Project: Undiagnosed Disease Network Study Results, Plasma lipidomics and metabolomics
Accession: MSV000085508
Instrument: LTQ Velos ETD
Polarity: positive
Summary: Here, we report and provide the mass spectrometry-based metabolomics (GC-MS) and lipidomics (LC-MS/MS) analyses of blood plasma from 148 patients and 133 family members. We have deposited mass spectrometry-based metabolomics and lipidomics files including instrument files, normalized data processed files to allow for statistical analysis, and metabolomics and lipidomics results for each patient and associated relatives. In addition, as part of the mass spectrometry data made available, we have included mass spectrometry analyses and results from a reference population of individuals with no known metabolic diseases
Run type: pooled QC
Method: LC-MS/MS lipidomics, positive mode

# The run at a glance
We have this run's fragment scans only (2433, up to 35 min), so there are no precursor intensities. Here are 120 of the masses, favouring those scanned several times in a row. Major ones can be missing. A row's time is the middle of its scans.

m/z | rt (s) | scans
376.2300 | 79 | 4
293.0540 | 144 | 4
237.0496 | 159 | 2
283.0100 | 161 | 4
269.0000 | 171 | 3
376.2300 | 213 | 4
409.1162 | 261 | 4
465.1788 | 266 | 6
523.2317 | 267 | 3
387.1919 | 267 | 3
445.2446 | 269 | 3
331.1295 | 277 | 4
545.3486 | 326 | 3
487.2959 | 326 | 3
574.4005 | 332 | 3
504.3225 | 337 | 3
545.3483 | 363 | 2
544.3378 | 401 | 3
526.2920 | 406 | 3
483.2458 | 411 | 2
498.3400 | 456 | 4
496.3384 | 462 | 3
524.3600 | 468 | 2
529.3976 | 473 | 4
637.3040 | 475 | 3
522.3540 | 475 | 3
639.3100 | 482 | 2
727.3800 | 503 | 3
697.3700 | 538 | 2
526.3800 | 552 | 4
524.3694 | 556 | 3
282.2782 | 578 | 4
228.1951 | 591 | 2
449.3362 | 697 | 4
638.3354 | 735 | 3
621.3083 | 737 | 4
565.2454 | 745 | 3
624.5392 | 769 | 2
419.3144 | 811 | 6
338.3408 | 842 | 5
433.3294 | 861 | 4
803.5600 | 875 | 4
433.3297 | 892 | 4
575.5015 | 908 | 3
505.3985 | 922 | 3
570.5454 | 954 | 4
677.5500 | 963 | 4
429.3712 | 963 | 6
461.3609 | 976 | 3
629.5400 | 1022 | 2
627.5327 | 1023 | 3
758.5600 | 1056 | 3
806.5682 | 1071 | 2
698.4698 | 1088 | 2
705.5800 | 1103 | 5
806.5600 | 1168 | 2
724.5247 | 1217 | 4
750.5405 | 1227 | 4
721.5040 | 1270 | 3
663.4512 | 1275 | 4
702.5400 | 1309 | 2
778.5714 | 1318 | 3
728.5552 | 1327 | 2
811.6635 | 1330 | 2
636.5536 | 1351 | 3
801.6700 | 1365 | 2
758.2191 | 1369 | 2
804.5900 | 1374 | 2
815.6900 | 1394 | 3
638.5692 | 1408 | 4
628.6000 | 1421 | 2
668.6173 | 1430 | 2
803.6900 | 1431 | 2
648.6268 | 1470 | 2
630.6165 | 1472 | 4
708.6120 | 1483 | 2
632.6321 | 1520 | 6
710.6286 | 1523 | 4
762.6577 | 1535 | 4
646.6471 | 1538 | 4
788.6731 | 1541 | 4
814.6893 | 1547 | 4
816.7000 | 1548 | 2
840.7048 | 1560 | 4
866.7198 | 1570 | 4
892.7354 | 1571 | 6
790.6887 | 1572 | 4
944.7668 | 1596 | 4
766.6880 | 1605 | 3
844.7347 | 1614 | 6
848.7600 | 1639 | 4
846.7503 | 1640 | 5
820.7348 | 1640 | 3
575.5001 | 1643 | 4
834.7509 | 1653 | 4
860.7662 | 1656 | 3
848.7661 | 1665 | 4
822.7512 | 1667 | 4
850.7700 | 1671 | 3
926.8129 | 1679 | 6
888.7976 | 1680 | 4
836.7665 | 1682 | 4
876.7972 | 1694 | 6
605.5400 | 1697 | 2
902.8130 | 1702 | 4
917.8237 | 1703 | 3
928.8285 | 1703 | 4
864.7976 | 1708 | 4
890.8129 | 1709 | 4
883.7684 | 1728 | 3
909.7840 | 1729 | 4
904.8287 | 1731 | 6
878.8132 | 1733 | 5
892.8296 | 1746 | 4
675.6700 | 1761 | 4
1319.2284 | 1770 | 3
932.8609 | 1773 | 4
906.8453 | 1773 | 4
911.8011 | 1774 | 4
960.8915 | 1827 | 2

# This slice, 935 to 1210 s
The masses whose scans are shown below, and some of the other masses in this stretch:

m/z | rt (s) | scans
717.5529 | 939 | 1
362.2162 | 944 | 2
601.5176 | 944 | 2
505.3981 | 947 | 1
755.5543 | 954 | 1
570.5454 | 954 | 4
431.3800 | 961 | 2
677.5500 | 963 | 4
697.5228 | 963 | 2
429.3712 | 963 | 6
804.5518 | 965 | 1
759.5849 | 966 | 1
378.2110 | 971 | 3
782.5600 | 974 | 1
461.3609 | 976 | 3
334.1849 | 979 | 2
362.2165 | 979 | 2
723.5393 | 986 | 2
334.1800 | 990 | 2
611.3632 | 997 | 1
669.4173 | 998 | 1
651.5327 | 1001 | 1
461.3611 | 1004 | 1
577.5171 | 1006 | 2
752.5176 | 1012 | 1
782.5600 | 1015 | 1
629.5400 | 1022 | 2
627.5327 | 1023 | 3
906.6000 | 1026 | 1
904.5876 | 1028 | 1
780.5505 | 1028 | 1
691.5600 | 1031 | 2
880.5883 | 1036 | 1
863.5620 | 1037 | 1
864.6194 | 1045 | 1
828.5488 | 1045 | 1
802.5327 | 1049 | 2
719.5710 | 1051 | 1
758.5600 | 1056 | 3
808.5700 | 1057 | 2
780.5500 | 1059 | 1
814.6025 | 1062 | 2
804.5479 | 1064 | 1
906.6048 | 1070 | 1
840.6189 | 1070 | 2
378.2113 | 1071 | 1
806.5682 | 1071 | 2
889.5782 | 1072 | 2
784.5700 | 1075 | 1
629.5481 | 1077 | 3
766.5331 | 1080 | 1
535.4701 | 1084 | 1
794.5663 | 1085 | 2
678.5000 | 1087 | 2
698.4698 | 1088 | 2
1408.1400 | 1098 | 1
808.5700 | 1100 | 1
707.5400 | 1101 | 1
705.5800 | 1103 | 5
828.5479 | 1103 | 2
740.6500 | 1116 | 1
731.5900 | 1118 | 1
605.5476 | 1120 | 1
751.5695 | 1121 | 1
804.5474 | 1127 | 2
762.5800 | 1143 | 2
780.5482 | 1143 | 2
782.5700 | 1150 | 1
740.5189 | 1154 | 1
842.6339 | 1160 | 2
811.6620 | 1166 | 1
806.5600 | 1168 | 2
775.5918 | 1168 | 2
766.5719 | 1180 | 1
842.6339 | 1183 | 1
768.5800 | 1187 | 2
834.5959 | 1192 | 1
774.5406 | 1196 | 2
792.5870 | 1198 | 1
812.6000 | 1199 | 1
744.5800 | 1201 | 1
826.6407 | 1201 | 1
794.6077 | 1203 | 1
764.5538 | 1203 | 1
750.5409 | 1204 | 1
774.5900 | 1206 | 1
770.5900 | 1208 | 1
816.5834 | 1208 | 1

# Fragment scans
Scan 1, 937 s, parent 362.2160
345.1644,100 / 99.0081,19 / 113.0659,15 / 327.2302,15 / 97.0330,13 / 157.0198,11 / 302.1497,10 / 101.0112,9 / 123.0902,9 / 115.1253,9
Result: The ion is C17H32NO7+. A better scan would help confirm this.

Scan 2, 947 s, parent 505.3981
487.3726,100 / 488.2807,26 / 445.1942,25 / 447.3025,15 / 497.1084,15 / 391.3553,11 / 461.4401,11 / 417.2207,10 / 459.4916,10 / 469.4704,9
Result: Ion formula probably C30H53N2O4+. A better scan would help confirm this.

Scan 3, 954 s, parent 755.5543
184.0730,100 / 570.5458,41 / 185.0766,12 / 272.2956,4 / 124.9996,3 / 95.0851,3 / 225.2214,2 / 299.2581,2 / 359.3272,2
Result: Tentative formulas, best first: C45H75N2O7+, score 0.12.

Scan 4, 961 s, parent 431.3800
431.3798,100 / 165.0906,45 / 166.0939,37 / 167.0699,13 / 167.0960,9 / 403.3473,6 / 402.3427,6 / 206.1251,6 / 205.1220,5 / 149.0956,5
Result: Small ions: 149.0956 C10H13O+.

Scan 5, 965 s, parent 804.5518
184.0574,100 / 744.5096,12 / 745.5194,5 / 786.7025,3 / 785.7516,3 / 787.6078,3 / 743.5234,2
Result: Ion formula probably C46H79NO8P+. A better scan would help confirm this.

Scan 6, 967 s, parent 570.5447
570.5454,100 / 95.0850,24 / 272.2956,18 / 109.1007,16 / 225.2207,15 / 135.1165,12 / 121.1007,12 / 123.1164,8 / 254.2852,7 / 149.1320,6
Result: Small ions: 149.1320 C11H17+, 135.1165 C10H15+, 123.1164 C9H15+, 121.1007 C9H13+, 109.1007 C8H13+, 95.0850 C7H11+.

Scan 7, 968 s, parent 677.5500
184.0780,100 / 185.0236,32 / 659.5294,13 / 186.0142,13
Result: Reads as inorganic or metal-containing ion. A better scan would help confirm this. (p = 0.76)

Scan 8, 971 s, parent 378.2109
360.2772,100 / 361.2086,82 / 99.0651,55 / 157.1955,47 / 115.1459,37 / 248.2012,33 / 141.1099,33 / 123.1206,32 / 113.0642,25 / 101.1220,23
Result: Unknown.

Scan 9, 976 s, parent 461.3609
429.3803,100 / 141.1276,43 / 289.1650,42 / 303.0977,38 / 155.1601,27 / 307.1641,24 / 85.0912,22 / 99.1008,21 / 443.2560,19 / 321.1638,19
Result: Ion formula probably C29H49O4+. Some main peaks are unassigned, so the spectrum may be mixed.

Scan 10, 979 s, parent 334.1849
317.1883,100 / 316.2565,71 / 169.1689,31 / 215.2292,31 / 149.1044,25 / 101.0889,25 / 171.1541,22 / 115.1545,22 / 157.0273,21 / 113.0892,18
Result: Small ions: 169.1689 C10H21N2+.

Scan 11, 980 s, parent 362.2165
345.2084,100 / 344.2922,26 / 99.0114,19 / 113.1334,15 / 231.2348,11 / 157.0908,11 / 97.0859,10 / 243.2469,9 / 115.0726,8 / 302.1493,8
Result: The ion is C17H32NO7+. A better scan would help confirm this.

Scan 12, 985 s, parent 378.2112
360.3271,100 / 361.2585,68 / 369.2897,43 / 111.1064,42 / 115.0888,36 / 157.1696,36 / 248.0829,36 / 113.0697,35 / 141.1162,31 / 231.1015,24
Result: Small ions: 157.1696 C9H21N2+.

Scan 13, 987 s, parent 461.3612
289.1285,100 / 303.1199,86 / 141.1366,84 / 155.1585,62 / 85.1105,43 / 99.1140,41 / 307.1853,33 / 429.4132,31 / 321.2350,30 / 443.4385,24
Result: The ion is C29H49O4+. A better scan would help confirm this. Some main peaks are unassigned, so the spectrum may be mixed.

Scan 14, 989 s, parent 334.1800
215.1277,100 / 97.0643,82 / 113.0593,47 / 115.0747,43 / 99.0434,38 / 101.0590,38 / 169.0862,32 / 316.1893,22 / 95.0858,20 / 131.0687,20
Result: Small ions: 113.0593 C6H9O2+, 97.0643 C6H9O+, 95.0858 C7H11+.

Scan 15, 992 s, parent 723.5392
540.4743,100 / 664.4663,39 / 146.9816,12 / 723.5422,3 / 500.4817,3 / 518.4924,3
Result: A weak lead: SM 34:2;O2, C39H77N2O6P, [M+Na]+. (p = 0.55).
Assigned peaks: 146.9816 = C2H5NaO4P+; 664.4663 = C36H68NNaO6P+ loss of C3H9N; 723.5422 = C39H77N2NaO6P+ (precursor)

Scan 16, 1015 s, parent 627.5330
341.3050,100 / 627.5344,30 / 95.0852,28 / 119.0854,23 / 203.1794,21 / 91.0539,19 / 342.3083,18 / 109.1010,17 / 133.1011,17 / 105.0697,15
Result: Ion formula probably C41H71O4+.
Assigned peaks: 91.0539 = C7H7+; 95.0852 = C7H11+; 105.0697 = C8H9+; 109.1010 = C8H13+; 119.0854 = C9H11+; 133.1011 = C10H13+; 203.1794 = C15H23+; 341.3050 = C21H41O3+; 627.5344 = C41H71O4+ (precursor)

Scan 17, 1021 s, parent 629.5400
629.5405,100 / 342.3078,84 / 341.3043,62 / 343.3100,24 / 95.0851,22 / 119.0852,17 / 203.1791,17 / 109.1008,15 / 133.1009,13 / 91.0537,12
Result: Ion formula probably C41H71O4+. The selected precursor is its M+2 isotope peak. (p = 0.67)

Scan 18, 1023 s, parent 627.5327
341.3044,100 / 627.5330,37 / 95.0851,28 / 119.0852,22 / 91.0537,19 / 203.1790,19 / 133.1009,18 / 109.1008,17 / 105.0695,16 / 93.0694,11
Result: Ion formula probably C41H71O4+.
Assigned peaks: 91.0537 = C7H7+; 93.0694 = C7H9+; 95.0851 = C7H11+; 105.0695 = C8H9+; 109.1008 = C8H13+; 119.0852 = C9H11+; 133.1009 = C10H13+; 203.1790 = C15H23+; 341.3044 = C21H41O3+; 627.5330 = C41H71O4+ (precursor)

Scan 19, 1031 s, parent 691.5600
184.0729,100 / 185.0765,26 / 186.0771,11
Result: Reads as inorganic or metal-containing ion. A better scan would help confirm this. (p = 0.65)

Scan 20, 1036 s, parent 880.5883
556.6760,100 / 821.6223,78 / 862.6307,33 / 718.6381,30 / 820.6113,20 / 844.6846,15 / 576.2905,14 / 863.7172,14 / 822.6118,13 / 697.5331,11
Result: Ion formula probably C45H87NO13P+. A better scan would help confirm this.

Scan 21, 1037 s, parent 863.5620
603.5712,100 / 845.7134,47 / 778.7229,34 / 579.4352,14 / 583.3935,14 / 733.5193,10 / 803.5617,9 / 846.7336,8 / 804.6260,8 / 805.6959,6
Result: C45H84O13P+; most likely C45H83O13P as [M+H]+. No structure assigned. A better scan would help confirm this. (p = 0.71).
Assigned peaks: 579.4352 = C31H64O7P+; 583.3935 = C29H60O9P+; 603.5712 = C40H75O3+; 733.5193 = C36H78O12P+

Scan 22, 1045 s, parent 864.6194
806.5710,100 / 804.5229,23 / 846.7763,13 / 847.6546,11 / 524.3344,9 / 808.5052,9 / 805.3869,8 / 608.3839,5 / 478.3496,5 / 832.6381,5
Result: Ion formula probably C46H90NO11S+. A better scan would help confirm this. Some main peaks are unassigned, so the spectrum may be mixed.

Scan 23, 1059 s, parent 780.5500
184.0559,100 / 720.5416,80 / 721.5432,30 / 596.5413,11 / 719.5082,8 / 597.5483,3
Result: Ion formula probably C44H79NO8P+.

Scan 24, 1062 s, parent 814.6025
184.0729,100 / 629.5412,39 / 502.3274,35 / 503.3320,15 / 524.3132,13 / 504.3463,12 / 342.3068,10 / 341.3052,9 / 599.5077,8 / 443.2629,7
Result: No confident match or formula.

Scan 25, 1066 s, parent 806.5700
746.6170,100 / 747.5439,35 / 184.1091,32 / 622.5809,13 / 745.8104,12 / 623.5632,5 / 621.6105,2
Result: The ion is C46H81NO8P+. A better scan would help confirm this. Some main peaks are unassigned, so the spectrum may be mixed.

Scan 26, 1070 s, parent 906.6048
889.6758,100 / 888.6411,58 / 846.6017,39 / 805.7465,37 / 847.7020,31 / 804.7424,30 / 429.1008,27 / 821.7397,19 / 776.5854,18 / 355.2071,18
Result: Ion formula probably C47H89NO13P+. This ion alone may not settle the call.

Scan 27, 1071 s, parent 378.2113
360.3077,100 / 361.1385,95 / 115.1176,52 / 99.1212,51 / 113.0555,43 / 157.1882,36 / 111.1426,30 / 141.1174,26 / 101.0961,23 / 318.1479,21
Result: Small ions: 101.0961 C6H13O+.

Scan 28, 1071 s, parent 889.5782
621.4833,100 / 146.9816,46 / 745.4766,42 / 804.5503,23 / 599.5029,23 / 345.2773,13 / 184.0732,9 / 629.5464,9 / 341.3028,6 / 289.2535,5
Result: Probably PI 38:3, C47H85O13P, as [M+H]+. A better scan would help confirm this. (p = 0.71).
Assigned peaks: 341.3028 = C21H41O3+; 345.2773 = C23H37O2+; 599.5029 = C39H67O4+; 621.4833 = C34H70O7P+; 629.5464 = C41H73O4+; 804.5503 = C43H81O11P+•

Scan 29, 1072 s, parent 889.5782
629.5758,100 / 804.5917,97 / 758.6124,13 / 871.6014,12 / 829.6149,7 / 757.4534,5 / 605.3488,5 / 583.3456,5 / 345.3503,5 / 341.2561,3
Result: Ion formula probably C47H86O13P+. A better scan would help confirm this.

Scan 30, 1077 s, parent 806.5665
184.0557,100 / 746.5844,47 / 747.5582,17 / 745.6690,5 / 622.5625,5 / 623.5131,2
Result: Ion formula probably C46H81NO8P+. Some main peaks are unassigned, so the spectrum may be mixed.

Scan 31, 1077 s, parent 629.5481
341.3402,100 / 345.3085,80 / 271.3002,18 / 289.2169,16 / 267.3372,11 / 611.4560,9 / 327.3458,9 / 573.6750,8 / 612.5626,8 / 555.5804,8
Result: Ion formula probably C41H73O4+.

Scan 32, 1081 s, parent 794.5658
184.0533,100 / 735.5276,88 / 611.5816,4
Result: Ion formula probably C45H81NO8P+.

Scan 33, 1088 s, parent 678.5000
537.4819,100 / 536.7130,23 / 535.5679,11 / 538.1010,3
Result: Ion formula probably C44H69ClNO2+. A better scan would help confirm this.

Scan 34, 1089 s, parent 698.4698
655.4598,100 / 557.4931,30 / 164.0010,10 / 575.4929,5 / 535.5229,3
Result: The ion is C36H70NNaO8P+. A better scan would help confirm this.

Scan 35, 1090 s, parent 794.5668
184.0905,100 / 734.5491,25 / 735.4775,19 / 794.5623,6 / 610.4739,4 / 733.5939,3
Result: Ion formula probably C45H81NO8P+. Some main peaks are unassigned, so the spectrum may be mixed.

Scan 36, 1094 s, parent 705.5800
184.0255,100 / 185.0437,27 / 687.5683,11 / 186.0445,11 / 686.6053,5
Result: Ion formula probably C40H82O7P+. A better scan would help confirm this. Some main peaks are unassigned, so the spectrum may be mixed.

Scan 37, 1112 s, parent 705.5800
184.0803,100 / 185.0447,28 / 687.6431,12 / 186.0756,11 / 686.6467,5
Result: Ion formula probably C40H82O7P+. A better scan would help confirm this. Some main peaks are unassigned, so the spectrum may be mixed.

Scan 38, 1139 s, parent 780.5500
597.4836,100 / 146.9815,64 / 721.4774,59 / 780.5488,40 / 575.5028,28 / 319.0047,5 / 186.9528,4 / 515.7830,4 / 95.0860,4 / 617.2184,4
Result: C42H80NNaO8P+; most likely C42H80NO8P as [M+Na]+. No structure assigned. (p = 0.81). Likely class: Glycerophospholipids.
Assigned peaks: 95.0860 = C7H11+; 146.9815 = C2H5NaO4P+; 575.5028 = C37H67O4+; 721.4774 = C39H71NaO8P+ loss of C3H9N; 780.5488 = C42H80NNaO8P+ (precursor)

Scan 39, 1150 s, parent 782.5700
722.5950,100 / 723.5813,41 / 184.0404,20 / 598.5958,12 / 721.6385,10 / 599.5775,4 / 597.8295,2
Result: Ion formula probably C44H81NO8P+. A better scan would help confirm this.

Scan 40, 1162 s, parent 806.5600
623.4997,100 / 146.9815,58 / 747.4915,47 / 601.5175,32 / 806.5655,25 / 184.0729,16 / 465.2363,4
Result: Ion formula probably C44H82NNaO8P+. (p = 0.68). Likely class: Glycerophospholipids. A better scan would help confirm this.
Assigned peaks: 146.9815 = C2H5NaO4P+; 747.4915 = C41H73NaO8P+ loss of C3H9N; 806.5655 = C44H82NNaO8P+ (precursor)

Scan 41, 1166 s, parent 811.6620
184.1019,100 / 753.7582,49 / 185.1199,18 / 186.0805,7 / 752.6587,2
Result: Ion formula probably C47H92N2O6P+. A better scan would help confirm this.

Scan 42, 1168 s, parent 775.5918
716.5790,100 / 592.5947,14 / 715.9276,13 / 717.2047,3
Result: Ion formula probably C42H84N2O8P+. A better scan would help confirm this. (p = 0.68)

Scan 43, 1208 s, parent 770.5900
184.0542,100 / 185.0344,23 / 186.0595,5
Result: Ion formula probably C44H83NO7P+. The selected precursor is its M+2 isotope peak.

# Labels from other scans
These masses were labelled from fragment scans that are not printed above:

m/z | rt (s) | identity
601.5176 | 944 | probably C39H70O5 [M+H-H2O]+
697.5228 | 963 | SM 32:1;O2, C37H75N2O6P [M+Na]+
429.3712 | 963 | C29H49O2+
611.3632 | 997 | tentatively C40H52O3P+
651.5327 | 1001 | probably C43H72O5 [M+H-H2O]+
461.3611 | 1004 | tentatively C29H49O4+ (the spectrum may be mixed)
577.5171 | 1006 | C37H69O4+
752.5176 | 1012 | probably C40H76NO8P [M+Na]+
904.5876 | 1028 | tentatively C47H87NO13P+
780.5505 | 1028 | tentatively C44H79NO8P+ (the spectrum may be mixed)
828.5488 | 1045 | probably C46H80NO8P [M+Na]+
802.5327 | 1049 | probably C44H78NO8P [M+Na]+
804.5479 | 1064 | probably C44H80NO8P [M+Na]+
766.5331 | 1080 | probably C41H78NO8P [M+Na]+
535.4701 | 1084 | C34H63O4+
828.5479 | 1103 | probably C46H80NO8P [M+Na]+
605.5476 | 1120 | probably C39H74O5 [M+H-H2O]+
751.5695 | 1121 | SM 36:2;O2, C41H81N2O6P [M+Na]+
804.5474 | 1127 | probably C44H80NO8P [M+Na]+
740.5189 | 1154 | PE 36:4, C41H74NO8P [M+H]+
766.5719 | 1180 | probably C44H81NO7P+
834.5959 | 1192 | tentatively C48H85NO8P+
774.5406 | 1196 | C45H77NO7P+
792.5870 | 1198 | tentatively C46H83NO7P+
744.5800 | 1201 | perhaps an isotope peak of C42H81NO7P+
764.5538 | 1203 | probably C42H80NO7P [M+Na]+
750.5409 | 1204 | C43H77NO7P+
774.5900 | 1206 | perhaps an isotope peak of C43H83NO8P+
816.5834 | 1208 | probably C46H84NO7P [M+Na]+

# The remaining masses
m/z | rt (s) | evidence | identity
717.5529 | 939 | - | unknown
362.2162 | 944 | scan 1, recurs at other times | probably C17H32NO7+ (perhaps background, or a peak's tail)
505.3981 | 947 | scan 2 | tentatively C30H53N2O4+
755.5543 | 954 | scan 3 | unknown
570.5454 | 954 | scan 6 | unknown
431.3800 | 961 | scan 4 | unknown
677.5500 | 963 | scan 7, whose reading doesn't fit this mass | unknown
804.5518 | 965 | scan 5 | tentatively C46H79NO8P+
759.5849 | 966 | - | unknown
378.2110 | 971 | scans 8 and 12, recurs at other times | unknown (perhaps background, or a peak's tail)
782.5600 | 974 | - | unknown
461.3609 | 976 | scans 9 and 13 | tentatively C29H49O4+ (the spectrum may be mixed)
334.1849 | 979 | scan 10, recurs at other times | unknown (perhaps background, or a peak's tail)
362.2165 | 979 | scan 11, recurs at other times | probably C17H32NO7+ (perhaps background, or a peak's tail)
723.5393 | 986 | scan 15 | tentatively SM 34:2;O2, C39H77N2O6P [M+Na]+
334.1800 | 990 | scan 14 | unknown
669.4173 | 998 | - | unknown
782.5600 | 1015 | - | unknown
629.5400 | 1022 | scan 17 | perhaps an isotope peak of C41H71O4+
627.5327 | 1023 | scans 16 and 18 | tentatively C41H71O4+
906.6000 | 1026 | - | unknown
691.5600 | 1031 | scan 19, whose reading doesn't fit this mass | unknown
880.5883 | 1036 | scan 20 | tentatively C45H87NO13P+
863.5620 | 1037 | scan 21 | probably C45H83O13P [M+H]+
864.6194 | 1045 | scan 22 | tentatively C46H90NO11S+ (the spectrum may be mixed)
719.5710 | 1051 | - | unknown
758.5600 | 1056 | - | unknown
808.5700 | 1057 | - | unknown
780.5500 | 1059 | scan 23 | tentatively C44H79NO8P+
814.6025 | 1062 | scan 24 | unknown
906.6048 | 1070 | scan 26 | tentatively C47H89NO13P+
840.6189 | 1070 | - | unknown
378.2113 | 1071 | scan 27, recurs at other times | unknown (perhaps background, or a peak's tail)
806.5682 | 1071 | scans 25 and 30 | probably C46H81NO8P+ (the spectrum may be mixed)
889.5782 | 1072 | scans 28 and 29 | likely PI 38:3, C47H85O13P [M+H]+
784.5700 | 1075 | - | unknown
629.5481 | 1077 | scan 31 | tentatively C41H73O4+
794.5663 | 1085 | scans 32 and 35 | tentatively C45H81NO8P+
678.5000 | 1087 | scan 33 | tentatively C44H69ClNO2+
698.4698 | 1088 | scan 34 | probably C36H70NNaO8P+
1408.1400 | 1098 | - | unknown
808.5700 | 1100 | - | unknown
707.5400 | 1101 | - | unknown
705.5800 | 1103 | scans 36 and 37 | tentatively C40H82O7P+ (the spectrum may be mixed)
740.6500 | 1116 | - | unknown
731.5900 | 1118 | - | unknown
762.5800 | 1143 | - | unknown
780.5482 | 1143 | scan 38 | probably C42H80NO8P [M+Na]+
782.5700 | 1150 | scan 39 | tentatively C44H81NO8P+
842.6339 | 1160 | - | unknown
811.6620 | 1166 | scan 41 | tentatively C47H92N2O6P+
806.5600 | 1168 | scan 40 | tentatively C44H82NNaO8P+
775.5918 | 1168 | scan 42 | tentatively C42H84N2O8P+
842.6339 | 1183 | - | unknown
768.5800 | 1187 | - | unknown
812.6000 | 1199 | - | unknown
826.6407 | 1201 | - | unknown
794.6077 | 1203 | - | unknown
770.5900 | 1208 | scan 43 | perhaps an isotope peak of C44H83NO7P+